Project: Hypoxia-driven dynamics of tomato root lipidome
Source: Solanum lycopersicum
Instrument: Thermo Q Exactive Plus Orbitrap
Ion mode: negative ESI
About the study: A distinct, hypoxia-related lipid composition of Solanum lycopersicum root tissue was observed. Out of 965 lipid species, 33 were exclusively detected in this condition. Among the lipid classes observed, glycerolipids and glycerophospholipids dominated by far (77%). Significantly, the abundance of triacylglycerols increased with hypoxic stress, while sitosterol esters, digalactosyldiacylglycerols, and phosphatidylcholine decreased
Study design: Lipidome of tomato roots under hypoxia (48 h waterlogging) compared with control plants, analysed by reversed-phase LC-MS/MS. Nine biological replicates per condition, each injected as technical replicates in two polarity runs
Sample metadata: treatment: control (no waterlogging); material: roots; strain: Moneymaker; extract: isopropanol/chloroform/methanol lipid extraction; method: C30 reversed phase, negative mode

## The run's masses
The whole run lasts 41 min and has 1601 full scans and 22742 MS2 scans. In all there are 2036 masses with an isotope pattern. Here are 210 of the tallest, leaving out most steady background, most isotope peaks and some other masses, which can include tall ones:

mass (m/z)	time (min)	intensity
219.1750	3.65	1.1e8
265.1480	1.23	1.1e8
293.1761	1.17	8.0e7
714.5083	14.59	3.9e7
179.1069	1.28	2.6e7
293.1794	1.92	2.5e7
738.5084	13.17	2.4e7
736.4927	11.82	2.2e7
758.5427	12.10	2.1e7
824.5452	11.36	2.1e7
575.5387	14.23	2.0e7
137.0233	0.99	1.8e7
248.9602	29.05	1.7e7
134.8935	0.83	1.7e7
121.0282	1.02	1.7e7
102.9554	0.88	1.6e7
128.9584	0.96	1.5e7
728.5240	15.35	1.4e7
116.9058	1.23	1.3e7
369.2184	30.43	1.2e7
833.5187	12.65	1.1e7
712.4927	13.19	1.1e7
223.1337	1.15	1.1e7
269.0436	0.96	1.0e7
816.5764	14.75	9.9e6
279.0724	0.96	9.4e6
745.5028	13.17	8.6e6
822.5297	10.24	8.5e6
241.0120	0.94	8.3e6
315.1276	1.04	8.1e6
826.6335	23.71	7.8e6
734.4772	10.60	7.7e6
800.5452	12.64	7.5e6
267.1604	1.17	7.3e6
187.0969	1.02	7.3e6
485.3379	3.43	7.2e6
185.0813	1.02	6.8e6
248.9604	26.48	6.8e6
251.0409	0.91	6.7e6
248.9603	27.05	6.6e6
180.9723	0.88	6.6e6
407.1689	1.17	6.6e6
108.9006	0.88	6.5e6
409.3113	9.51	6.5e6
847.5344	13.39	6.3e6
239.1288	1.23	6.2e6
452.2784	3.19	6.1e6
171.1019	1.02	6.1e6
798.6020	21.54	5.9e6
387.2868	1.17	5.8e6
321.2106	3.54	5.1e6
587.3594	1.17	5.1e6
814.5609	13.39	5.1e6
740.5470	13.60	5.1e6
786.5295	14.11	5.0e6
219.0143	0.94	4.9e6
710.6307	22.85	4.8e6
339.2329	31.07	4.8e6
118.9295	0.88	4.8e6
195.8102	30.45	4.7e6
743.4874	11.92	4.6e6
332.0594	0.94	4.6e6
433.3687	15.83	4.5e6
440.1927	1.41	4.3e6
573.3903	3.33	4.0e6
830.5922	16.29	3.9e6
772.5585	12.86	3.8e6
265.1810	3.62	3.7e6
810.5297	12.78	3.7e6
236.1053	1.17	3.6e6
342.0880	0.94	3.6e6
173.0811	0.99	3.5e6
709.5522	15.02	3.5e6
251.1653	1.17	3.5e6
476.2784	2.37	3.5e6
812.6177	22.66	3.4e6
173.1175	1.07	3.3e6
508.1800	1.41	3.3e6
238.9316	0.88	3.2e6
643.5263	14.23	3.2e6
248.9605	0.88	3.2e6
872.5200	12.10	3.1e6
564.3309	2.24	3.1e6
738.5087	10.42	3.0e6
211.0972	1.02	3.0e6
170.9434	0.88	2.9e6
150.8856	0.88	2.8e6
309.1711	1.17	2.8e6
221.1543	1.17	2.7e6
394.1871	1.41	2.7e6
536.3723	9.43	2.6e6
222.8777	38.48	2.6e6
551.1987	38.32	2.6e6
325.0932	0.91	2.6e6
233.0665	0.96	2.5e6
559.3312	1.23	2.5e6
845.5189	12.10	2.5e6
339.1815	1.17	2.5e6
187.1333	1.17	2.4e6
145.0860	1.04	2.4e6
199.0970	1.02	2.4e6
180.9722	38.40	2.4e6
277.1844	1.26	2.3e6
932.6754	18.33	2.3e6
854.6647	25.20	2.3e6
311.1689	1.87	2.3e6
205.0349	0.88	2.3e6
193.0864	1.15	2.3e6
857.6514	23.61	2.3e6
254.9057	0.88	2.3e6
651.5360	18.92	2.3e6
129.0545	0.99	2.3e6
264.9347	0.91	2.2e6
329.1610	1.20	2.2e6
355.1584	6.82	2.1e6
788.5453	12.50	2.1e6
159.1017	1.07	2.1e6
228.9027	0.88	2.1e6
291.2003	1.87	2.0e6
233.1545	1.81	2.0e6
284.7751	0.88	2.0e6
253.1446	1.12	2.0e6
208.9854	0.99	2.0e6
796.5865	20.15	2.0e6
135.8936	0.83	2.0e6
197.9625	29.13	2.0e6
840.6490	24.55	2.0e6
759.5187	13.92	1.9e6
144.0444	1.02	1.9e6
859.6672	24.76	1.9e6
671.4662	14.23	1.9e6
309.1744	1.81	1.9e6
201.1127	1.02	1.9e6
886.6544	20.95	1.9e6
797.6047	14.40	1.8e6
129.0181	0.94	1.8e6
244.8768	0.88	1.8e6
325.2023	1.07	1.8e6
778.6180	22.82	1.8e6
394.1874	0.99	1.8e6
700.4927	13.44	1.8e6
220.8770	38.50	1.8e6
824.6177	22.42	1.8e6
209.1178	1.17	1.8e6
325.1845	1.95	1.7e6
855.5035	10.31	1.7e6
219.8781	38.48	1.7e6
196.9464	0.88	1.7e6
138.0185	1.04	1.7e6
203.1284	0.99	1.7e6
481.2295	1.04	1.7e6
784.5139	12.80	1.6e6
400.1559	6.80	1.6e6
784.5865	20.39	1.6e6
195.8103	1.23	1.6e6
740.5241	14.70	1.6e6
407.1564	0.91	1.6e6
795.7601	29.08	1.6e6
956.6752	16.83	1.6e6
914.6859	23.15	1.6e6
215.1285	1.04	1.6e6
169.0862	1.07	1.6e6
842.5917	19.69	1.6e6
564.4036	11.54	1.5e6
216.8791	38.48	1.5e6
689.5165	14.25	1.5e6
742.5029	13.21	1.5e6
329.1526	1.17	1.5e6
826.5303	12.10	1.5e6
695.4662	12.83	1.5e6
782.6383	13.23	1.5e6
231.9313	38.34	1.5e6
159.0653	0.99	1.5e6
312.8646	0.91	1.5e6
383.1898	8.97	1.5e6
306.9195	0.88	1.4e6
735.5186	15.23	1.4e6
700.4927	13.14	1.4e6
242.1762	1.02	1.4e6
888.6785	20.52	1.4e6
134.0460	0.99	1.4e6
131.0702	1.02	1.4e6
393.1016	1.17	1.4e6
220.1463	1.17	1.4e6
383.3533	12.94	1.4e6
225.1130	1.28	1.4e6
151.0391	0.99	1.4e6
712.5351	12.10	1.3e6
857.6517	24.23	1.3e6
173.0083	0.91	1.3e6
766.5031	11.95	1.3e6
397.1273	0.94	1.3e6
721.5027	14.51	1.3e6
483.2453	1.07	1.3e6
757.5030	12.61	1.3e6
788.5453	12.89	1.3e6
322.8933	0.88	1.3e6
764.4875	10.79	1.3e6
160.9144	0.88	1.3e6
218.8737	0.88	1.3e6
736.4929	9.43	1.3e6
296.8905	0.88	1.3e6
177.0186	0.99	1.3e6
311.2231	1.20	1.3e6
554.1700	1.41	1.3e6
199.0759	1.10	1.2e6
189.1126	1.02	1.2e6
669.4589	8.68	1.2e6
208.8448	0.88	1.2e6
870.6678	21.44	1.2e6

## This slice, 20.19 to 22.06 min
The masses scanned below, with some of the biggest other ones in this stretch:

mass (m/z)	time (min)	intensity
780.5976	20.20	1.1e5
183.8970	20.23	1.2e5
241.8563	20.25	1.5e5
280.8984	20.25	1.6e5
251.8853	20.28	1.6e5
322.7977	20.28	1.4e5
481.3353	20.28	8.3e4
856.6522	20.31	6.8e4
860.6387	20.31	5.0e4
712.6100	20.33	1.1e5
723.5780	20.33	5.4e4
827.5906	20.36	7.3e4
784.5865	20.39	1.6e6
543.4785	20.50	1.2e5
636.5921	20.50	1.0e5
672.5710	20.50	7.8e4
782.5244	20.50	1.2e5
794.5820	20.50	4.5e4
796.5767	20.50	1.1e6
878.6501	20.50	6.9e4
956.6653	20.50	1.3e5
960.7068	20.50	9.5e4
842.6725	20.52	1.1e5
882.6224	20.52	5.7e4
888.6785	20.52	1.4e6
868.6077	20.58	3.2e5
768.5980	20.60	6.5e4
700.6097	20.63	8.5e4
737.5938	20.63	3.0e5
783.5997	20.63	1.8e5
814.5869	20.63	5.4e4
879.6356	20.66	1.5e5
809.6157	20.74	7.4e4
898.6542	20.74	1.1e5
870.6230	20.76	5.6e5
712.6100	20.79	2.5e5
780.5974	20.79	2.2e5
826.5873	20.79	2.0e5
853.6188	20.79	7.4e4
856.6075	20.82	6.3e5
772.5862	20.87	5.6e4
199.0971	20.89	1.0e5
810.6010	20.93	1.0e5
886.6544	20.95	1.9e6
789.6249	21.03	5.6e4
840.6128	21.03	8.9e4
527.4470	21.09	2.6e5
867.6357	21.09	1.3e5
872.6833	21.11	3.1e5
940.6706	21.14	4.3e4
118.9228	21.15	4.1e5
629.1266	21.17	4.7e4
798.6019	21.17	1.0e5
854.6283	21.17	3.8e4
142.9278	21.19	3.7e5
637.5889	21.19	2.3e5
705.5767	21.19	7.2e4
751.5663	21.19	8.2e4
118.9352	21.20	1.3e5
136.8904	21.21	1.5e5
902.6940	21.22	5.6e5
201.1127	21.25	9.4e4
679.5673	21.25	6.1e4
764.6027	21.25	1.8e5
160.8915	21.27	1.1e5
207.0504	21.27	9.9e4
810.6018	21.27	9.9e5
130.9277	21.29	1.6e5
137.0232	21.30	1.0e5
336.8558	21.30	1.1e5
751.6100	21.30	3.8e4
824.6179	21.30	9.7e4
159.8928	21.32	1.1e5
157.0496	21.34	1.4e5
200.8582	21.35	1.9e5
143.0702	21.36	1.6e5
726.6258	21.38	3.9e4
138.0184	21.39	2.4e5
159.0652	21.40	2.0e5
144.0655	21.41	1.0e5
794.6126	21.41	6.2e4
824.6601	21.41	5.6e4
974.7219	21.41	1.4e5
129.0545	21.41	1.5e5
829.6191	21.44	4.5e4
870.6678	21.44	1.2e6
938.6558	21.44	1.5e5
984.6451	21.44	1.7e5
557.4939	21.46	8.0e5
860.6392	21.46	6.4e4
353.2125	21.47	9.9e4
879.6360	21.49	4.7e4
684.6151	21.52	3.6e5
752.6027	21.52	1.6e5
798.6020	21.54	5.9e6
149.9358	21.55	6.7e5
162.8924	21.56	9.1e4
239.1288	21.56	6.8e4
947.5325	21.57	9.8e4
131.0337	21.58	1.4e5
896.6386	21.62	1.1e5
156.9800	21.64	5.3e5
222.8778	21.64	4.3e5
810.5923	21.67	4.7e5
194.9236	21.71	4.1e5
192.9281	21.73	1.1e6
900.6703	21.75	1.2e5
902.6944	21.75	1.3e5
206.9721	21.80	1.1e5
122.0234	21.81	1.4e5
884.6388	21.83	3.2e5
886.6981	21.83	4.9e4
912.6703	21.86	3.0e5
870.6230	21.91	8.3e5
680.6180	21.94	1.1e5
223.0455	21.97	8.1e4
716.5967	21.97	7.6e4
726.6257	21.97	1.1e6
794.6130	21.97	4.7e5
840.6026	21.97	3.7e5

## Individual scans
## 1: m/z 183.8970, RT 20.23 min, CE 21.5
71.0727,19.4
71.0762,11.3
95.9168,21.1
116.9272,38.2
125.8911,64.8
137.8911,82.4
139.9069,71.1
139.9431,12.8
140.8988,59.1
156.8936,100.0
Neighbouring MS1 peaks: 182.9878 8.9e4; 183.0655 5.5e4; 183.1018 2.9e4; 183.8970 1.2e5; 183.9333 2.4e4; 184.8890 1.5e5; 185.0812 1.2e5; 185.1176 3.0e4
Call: Likely inorganic or metal-containing ion. (p = 0.80)

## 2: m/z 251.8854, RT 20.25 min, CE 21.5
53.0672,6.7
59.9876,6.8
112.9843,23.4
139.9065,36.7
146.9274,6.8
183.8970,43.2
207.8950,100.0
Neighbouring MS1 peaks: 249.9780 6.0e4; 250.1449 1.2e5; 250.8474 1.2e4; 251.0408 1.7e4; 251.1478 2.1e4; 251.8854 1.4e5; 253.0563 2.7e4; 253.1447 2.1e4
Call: Likely inorganic or metal-containing ion. (p = 0.80)

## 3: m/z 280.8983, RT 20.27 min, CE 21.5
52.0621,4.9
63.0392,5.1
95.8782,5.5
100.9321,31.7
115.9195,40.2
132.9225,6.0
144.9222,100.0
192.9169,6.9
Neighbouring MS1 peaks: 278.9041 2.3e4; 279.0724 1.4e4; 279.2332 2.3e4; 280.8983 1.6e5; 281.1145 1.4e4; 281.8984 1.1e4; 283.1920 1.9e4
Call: Likely inorganic or metal-containing ion. (p = 0.80)

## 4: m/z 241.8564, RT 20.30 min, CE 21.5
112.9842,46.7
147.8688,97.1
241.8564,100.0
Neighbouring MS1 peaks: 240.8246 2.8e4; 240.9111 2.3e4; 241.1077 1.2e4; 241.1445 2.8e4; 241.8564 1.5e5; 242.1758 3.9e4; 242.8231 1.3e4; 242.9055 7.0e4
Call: Likely inorganic or metal-containing ion. A better scan would help confirm this. (p = 0.78)

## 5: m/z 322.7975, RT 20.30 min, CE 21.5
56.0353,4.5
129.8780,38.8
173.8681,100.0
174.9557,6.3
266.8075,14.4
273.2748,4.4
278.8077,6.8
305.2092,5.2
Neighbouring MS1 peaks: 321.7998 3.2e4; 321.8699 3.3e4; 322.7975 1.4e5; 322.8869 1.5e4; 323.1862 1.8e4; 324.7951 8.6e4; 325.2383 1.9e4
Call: Likely inorganic or metal-containing ion. (p = 0.80)

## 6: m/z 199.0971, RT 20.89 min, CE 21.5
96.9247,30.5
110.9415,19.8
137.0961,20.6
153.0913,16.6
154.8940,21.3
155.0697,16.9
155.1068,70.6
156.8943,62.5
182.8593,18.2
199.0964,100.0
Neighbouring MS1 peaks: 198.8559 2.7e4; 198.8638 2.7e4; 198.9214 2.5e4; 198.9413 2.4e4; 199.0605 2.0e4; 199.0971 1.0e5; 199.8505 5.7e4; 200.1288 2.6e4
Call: Mass differences fit CO2 to 155.1068. The spectrum may be mixed.

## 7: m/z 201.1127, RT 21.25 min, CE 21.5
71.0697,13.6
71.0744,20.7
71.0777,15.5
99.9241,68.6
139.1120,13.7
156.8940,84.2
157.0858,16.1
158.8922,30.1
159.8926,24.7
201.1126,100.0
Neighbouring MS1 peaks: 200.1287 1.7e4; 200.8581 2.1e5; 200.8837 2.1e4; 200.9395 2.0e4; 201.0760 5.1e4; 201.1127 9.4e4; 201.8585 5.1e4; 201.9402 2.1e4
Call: The ion is C10H17O4-. The spectrum may be mixed.

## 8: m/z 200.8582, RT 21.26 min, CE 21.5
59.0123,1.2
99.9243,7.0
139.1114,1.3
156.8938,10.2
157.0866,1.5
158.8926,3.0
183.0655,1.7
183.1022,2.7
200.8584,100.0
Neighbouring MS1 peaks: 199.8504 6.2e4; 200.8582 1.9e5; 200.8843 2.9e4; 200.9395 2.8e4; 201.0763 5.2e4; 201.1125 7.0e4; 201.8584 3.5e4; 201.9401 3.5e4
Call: Likely inorganic or metal-containing ion. (p = 0.80) The spectrum may be mixed.

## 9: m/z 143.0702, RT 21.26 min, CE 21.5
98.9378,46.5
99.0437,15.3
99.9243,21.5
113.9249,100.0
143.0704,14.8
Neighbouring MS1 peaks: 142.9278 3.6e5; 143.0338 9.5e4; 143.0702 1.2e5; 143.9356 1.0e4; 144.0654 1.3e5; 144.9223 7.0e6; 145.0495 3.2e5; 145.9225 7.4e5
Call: Likely inorganic or metal-containing ion. (p = 0.80) The spectrum may be mixed.

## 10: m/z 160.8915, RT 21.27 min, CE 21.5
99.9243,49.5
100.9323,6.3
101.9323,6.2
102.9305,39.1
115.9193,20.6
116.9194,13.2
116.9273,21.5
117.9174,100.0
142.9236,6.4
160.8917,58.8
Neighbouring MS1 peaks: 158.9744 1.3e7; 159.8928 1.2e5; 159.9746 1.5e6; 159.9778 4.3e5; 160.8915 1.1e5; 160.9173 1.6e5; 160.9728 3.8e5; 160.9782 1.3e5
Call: Likely inorganic or metal-containing ion. (p = 0.80) The spectrum may be mixed.

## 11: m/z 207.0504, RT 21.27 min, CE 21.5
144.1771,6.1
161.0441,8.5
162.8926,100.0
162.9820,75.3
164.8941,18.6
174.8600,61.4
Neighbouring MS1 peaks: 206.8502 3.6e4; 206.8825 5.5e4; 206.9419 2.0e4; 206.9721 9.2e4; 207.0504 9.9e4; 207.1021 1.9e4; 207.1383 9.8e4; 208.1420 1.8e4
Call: Likely inorganic or metal-containing ion. (p = 0.80) The spectrum may be mixed.

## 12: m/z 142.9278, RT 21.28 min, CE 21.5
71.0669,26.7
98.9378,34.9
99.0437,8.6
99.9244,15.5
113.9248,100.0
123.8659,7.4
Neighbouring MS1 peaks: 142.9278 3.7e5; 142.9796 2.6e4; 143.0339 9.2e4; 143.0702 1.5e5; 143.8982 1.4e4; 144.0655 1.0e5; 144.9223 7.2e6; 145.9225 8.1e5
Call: Likely inorganic or metal-containing ion. (p = 0.80)

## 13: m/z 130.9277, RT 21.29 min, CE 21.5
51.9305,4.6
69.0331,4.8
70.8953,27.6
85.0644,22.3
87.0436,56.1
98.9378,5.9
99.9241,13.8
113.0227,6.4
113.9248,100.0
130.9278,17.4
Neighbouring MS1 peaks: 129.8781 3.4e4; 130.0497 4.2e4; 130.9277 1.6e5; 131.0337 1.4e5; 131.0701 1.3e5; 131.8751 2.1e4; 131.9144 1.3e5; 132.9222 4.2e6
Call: Likely inorganic or metal-containing ion. (p = 0.80) The spectrum may be mixed.

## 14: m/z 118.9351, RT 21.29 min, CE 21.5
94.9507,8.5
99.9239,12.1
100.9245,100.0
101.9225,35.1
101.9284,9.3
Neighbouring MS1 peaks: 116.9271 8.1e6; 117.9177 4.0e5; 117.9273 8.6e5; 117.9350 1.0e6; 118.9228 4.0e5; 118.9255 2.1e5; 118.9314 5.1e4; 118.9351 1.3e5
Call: Likely inorganic or metal-containing ion. A better scan would help confirm this. (p = 0.78) The spectrum may be mixed.

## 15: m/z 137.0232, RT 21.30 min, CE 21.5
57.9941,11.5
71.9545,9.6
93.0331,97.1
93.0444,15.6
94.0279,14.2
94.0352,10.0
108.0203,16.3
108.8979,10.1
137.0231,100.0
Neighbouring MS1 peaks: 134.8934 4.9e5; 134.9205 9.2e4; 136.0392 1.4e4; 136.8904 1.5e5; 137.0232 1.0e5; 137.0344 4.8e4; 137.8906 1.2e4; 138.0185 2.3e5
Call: Mass differences fit CO2 to 93.0331. The spectrum may be mixed.

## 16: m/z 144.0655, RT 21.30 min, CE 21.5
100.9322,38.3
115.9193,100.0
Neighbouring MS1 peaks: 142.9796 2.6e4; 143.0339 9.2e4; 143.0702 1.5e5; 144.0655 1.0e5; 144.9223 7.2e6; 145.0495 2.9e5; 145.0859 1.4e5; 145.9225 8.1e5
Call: Likely inorganic or metal-containing ion. (p = 0.80)

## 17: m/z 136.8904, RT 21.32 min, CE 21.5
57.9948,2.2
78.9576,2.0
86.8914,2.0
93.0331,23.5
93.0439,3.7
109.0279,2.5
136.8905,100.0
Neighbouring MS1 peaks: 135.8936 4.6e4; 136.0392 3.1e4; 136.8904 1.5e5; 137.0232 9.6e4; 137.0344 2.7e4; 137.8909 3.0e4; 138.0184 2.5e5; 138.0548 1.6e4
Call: Likely inorganic or metal-containing ion. A better scan would help confirm this. (p = 0.78)

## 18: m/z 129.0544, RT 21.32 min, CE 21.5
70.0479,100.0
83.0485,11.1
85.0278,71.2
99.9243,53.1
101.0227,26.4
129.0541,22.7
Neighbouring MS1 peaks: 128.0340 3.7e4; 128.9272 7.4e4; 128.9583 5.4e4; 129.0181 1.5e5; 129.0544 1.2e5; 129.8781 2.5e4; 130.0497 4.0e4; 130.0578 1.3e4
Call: Unknown. The spectrum may be mixed.

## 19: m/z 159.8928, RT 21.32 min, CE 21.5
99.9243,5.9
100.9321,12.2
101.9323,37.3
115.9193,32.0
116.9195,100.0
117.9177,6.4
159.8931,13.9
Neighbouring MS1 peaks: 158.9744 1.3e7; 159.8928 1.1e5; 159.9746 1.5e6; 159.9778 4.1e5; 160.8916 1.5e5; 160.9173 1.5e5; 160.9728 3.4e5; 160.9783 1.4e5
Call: Likely inorganic or metal-containing ion. (p = 0.80) The spectrum may be mixed.

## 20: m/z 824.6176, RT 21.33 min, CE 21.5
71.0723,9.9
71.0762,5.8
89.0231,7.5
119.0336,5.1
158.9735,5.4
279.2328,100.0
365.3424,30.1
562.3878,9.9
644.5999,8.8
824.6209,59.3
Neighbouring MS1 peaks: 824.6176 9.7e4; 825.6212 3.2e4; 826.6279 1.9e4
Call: Ion C47H87NO8P-, likely [M-H]- of C47H88NO8P; structure open. (p = 0.93). Likely class: Glycerophospholipids. A better scan would help confirm this.
Peaks: 824.6209 C47H87NO8P- (precursor); 644.5999 C42H78NO3-; 562.3878 C29H57NO7P-; 365.3424 C24H45O2-; 279.2328 C18H31O2-

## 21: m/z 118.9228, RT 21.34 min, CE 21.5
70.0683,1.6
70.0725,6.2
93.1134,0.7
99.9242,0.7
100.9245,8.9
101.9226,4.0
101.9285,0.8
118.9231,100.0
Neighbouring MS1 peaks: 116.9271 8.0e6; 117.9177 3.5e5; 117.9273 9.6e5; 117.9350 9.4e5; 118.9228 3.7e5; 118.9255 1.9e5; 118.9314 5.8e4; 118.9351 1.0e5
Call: Likely inorganic or metal-containing ion. (p = 0.80) The spectrum may be mixed.

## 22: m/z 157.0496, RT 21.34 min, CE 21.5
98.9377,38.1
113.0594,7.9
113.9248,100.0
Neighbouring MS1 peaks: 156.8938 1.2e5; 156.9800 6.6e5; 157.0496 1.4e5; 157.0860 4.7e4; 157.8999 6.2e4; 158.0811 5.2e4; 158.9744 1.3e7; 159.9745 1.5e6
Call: Likely inorganic or metal-containing ion. (p = 0.80) The spectrum may be mixed.

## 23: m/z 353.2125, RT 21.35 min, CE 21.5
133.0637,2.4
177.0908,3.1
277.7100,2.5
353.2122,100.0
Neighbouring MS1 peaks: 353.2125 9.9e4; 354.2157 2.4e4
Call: Best ion formula, uncertain: C23H29O3-.

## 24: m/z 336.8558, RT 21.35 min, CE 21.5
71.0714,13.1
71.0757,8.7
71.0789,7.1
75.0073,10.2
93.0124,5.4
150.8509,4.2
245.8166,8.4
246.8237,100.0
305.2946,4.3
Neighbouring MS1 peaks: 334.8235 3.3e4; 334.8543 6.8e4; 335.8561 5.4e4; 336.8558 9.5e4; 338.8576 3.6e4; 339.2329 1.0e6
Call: Likely inorganic or metal-containing ion. A better scan would help confirm this. (p = 0.78)

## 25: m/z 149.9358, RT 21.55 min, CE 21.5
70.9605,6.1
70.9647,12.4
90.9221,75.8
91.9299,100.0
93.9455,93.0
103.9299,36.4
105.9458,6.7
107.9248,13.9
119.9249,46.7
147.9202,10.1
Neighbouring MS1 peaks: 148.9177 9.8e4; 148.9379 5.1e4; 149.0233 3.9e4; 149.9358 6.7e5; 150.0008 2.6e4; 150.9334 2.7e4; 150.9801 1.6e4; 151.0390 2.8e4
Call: Likely inorganic or metal-containing ion. (p = 0.80)

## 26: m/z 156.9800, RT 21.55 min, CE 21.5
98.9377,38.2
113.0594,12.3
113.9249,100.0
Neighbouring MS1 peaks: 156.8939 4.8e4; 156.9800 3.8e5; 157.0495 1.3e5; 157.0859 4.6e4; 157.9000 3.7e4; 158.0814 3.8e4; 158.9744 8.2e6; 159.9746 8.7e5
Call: Likely inorganic or metal-containing ion. (p = 0.80)

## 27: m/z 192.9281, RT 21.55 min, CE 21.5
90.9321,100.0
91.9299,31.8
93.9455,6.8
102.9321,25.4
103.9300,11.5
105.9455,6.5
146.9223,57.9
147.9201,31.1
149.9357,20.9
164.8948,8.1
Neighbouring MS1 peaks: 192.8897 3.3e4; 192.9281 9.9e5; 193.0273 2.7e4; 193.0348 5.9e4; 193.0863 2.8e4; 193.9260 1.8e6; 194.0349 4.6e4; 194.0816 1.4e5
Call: Likely inorganic or metal-containing ion. (p = 0.80)

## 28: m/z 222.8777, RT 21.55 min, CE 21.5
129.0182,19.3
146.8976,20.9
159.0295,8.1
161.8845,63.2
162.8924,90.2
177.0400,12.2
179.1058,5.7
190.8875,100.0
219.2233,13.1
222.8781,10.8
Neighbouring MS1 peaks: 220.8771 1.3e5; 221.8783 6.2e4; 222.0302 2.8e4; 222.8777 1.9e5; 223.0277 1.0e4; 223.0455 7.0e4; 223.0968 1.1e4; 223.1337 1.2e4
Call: Likely inorganic or metal-containing ion. (p = 0.80)

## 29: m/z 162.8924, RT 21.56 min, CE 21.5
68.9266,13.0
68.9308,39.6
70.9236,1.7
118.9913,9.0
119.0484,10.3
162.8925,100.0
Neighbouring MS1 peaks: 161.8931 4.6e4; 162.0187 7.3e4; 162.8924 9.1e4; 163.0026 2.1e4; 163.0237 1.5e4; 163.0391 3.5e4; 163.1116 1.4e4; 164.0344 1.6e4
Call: Likely inorganic or metal-containing ion. (p = 0.65)

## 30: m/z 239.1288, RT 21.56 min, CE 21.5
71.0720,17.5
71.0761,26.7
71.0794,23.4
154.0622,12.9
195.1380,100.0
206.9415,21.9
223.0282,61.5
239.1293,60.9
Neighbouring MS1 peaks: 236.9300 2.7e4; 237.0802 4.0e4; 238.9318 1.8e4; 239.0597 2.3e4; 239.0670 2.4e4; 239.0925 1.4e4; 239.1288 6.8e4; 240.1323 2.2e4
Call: Best ion formula, uncertain: C13H19O4-. A better scan would help confirm this. The spectrum may be mixed.

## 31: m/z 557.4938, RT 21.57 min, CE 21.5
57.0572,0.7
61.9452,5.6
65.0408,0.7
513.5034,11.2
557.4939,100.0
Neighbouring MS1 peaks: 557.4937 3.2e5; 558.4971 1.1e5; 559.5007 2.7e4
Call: Ion C37H65O3-, likely [M-H]- of C37H66O3; structure open. (p = 0.74).
Peaks: 557.4939 C37H65O3- (precursor); 513.5034 C36H65O-
Structure candidates for C37H66O3 [M-H]-, most likely first: 0.07 2-[(3,5-ditert-butyl-4-hydroxyphenyl)methyl]docosanoic acid, CCCCCCCCCCCCCCCCCCCCC(Cc1cc(C(C)(C)C)c(O)c(C(C)(C)C)c1)C(=O)O; 0.03 4-hydroxy-3,5-di(pentadecyl)benzoic acid, CCCCCCCCCCCCCCCc1cc(C(=O)O)cc(CCCCCCCCCCCCCCC)c1O; 0.90 something else

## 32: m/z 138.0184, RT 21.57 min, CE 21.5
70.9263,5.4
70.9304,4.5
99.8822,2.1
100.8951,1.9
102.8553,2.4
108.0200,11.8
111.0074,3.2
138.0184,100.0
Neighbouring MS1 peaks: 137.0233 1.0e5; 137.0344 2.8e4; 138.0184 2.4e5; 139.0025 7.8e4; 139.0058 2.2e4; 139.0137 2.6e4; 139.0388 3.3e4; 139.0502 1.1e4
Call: Mass differences fit HCN to 111.0074.

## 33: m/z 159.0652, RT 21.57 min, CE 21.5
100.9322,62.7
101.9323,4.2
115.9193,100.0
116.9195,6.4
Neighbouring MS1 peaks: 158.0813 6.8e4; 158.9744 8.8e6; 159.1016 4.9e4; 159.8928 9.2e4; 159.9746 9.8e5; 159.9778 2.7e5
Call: Likely inorganic or metal-containing ion. (p = 0.80) The spectrum may be mixed.

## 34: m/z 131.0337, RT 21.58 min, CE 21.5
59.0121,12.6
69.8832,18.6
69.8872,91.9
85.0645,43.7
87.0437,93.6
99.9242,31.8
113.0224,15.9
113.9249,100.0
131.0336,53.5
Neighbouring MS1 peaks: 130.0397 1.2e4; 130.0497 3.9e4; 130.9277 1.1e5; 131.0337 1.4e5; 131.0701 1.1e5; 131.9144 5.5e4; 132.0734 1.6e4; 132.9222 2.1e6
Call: Mass differences fit CO2 to 87.0437. The spectrum may be mixed.

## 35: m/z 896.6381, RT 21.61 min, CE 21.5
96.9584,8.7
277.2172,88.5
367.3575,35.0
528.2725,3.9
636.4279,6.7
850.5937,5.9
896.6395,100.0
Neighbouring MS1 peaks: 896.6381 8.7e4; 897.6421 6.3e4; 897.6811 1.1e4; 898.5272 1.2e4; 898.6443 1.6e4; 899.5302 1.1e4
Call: Best ion formula, uncertain: C50H91NO10P-. (p = 0.61).
Peaks: 896.6395 C50H91NO10P- (precursor); 528.2725 C26H43NO8P-; 367.3575 C24H47O2-; 277.2172 C18H29O2-

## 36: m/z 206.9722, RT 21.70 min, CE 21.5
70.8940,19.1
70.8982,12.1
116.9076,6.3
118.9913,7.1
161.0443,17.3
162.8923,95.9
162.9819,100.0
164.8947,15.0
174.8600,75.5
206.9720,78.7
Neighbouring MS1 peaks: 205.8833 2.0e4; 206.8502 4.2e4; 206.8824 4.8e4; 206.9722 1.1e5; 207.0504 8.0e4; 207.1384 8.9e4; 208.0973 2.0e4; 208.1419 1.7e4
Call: Likely inorganic or metal-containing ion. (p = 0.80) The spectrum may be mixed.

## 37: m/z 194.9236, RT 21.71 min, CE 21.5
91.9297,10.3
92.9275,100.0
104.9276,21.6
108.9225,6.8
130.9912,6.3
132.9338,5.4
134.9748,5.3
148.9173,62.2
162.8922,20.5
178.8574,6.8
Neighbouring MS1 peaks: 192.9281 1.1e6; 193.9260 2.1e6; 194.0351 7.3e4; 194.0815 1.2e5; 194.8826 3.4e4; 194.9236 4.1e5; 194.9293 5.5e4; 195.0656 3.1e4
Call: Likely inorganic or metal-containing ion. (p = 0.80)

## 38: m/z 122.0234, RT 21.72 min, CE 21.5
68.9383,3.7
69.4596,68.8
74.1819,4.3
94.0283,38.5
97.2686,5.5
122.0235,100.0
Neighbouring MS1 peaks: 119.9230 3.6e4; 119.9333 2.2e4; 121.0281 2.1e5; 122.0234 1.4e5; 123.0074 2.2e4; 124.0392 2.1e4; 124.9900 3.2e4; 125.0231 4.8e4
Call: Likely inorganic or metal-containing ion. A better scan would help confirm this. (p = 0.78)

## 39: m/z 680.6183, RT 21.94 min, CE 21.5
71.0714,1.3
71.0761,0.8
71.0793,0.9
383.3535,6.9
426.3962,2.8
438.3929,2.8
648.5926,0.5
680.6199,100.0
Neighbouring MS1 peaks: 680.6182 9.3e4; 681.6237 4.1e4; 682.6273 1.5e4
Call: Ion C42H82NO5-, likely [M-H]- of C42H83NO5; structure open. (p = 0.94). Likely class: Sphingolipids.
Peaks: 680.6199 C42H82NO5- (precursor); 648.5926 C41H78NO4-; 426.3962 C26H52NO3-; 383.3535 C24H47O3-

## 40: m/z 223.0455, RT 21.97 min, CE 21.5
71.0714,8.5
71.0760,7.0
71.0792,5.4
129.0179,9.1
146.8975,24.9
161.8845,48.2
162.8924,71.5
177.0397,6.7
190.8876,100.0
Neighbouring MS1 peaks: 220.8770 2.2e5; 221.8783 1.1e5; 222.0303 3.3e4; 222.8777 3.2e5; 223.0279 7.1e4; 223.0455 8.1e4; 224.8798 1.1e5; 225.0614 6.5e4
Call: Likely inorganic or metal-containing ion. (p = 0.80) The spectrum may be mixed.

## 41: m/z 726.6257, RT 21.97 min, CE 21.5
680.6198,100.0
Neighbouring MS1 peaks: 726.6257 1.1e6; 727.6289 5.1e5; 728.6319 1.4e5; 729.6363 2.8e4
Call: Appears at about the same time as scan 39, and together they fit one molecule, C42H83NO5, as [M-H]- there and [M+HCOO]- here. That would make the ion C43H84NO7-.
Peaks: 680.6198 C42H82NO5-

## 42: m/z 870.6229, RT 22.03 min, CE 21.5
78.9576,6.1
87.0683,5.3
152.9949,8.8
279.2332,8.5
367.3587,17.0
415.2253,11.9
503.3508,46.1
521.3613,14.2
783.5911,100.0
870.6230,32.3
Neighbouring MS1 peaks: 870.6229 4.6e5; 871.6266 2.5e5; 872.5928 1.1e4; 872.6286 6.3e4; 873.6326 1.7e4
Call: Ion C48H89NO10P-, likely [M-H]- of C48H90NO10P; structure open. (p = 0.99). Likely class: Glycerophospholipids.
Peaks: 870.6230 C48H89NO10P- (precursor); 783.5911 C45H84O8P-; 521.3613 C27H54O7P-; 503.3508 C27H52O6P-; 415.2253 C21H36O6P-; 367.3587 C24H47O2-; 279.2332 C18H31O2-; 152.9949 C3H6O5P-

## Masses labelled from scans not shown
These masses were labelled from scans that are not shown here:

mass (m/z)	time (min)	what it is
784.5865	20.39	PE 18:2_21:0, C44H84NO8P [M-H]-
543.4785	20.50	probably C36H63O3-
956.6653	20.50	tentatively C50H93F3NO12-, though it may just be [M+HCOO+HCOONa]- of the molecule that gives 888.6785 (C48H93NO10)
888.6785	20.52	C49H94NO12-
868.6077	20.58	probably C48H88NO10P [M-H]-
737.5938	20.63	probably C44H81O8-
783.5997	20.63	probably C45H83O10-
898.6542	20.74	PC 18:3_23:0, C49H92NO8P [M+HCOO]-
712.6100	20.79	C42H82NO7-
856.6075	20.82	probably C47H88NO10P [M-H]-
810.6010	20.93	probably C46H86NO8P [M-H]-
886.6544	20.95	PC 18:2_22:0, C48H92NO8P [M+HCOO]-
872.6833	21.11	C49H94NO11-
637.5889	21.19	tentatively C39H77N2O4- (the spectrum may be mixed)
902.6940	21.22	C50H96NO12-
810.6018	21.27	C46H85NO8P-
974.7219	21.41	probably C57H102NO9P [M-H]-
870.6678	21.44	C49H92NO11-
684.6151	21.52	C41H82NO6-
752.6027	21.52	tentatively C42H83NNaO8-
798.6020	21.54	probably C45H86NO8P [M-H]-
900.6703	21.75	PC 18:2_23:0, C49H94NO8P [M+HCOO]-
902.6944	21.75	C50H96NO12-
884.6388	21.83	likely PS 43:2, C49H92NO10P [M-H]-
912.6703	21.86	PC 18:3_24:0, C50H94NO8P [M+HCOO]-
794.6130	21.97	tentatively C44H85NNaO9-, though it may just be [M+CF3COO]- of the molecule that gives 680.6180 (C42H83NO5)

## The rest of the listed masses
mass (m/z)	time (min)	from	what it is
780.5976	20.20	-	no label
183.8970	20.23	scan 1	probably an inorganic or metal-containing ion
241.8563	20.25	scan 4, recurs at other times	probably an inorganic or metal-containing ion (perhaps background, or a peak's tail)
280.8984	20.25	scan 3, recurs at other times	probably an inorganic or metal-containing ion (perhaps background, or a peak's tail)
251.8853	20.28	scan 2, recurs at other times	probably an inorganic or metal-containing ion (perhaps background, or a peak's tail)
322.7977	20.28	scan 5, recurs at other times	probably an inorganic or metal-containing ion (perhaps background, or a peak's tail)
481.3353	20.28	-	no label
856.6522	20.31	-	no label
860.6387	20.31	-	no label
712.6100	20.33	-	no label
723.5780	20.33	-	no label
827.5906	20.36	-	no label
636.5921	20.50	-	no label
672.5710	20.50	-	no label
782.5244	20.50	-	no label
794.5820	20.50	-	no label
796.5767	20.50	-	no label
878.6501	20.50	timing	probably [M+Cl]- of the molecule that gives 888.6785 (C48H93NO10)
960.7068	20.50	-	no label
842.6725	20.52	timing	probably [M-H]- of the molecule that gives 888.6785 (C48H93NO10)
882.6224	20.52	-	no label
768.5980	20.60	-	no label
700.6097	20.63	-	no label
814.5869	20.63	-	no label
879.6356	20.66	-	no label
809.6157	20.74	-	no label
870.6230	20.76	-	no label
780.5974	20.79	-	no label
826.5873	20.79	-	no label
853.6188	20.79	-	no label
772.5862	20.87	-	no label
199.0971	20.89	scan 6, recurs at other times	no label (perhaps background, or a peak's tail)
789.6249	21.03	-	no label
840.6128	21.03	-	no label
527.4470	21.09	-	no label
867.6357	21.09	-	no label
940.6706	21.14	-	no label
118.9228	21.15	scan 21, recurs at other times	probably an inorganic or metal-containing ion (perhaps background, or a peak's tail)
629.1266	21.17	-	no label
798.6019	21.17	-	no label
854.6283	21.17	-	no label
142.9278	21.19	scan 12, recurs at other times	probably an inorganic or metal-containing ion (perhaps background, or a peak's tail)
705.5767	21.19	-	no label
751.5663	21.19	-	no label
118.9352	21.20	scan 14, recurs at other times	probably an inorganic or metal-containing ion (perhaps background, or a peak's tail)
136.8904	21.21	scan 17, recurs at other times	probably an inorganic or metal-containing ion (perhaps background, or a peak's tail)
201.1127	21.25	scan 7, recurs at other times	probably C10H17O4- (the spectrum may be mixed) (perhaps background, or a peak's tail)
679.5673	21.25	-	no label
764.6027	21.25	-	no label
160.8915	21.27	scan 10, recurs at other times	probably an inorganic or metal-containing ion (perhaps background, or a peak's tail)
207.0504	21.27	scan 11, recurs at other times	probably an inorganic or metal-containing ion (perhaps background, or a peak's tail)
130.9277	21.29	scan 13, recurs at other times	probably an inorganic or metal-containing ion (perhaps background, or a peak's tail)
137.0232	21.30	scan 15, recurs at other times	no label (perhaps background, or a peak's tail)
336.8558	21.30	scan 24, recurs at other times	probably an inorganic or metal-containing ion (perhaps background, or a peak's tail)
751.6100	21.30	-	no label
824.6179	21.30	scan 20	probably C47H88NO8P [M-H]-
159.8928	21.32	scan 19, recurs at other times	probably an inorganic or metal-containing ion (perhaps background, or a peak's tail)
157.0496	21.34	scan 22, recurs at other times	probably an inorganic or metal-containing ion (perhaps background, or a peak's tail)
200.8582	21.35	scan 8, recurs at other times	probably an inorganic or metal-containing ion (perhaps background, or a peak's tail)
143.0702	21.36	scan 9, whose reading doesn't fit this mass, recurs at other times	no label (perhaps background, or a peak's tail)
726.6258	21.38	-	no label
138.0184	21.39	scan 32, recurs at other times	no label (perhaps background, or a peak's tail)
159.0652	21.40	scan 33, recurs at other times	probably an inorganic or metal-containing ion (perhaps background, or a peak's tail)
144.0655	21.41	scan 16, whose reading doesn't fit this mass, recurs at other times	no label (perhaps background, or a peak's tail)
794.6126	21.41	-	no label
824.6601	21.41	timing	probably [M-H]- of the molecule that gives 870.6678 (C48H91NO9)
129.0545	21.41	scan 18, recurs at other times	no label (perhaps background, or a peak's tail)
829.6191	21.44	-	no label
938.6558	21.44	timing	probably [M+HCOO+HCOONa]- of the molecule that gives 870.6678 (C48H91NO9)
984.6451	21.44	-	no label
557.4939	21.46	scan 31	probably C37H66O3 [M-H]-
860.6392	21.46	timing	probably [M+Cl]- of the molecule that gives 870.6678 (C48H91NO9)
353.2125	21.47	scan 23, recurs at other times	tentatively C23H29O3- (perhaps background, or a peak's tail)
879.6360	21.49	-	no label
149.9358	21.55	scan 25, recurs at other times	probably an inorganic or metal-containing ion (perhaps background, or a peak's tail)
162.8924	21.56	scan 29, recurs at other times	probably an inorganic or metal-containing ion (perhaps background, or a peak's tail)
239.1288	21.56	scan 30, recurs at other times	tentatively C13H19O4- (the spectrum may be mixed) (perhaps background, or a peak's tail)
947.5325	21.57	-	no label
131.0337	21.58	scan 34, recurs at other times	no label (perhaps background, or a peak's tail)
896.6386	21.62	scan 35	tentatively C50H91NO10P-
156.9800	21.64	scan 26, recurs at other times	probably an inorganic or metal-containing ion (perhaps background, or a peak's tail)
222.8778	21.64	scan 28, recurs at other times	probably an inorganic or metal-containing ion (perhaps background, or a peak's tail)
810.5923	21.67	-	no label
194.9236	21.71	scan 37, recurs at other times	probably an inorganic or metal-containing ion (perhaps background, or a peak's tail)
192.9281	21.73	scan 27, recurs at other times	probably an inorganic or metal-containing ion (perhaps background, or a peak's tail)
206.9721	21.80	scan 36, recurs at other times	probably an inorganic or metal-containing ion (perhaps background, or a peak's tail)
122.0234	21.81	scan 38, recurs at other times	probably an inorganic or metal-containing ion (perhaps background, or a peak's tail)
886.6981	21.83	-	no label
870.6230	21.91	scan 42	probably C48H90NO10P [M-H]-
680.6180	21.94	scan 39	probably C42H83NO5 [M-H]-
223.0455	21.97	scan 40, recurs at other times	probably an inorganic or metal-containing ion (perhaps background, or a peak's tail)
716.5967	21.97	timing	probably [M+Cl]- of the molecule that gives 680.6180 (C42H83NO5)
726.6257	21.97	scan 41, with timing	probably [M+HCOO]- of the molecule that gives 680.6180 (C42H83NO5)
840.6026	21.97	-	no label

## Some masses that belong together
- At 20.52 min, 3 masses probably come from one molecule, C48H93NO10: 888.6785 [M+HCOO]-, 842.6725 [M-H]- and 878.6501 [M+Cl]-.
- At 21.44 min, 4 masses probably come from one molecule, C48H91NO9: 870.6678 [M+HCOO]-, 824.6601 [M-H]-, 860.6392 [M+Cl]- and 938.6558 [M+HCOO+HCOONa]-.
- At 21.94 min, 3 masses probably come from one molecule, C42H83NO5: 680.6180 [M-H]-, 726.6257 [M+HCOO]- and 716.5967 [M+Cl]-.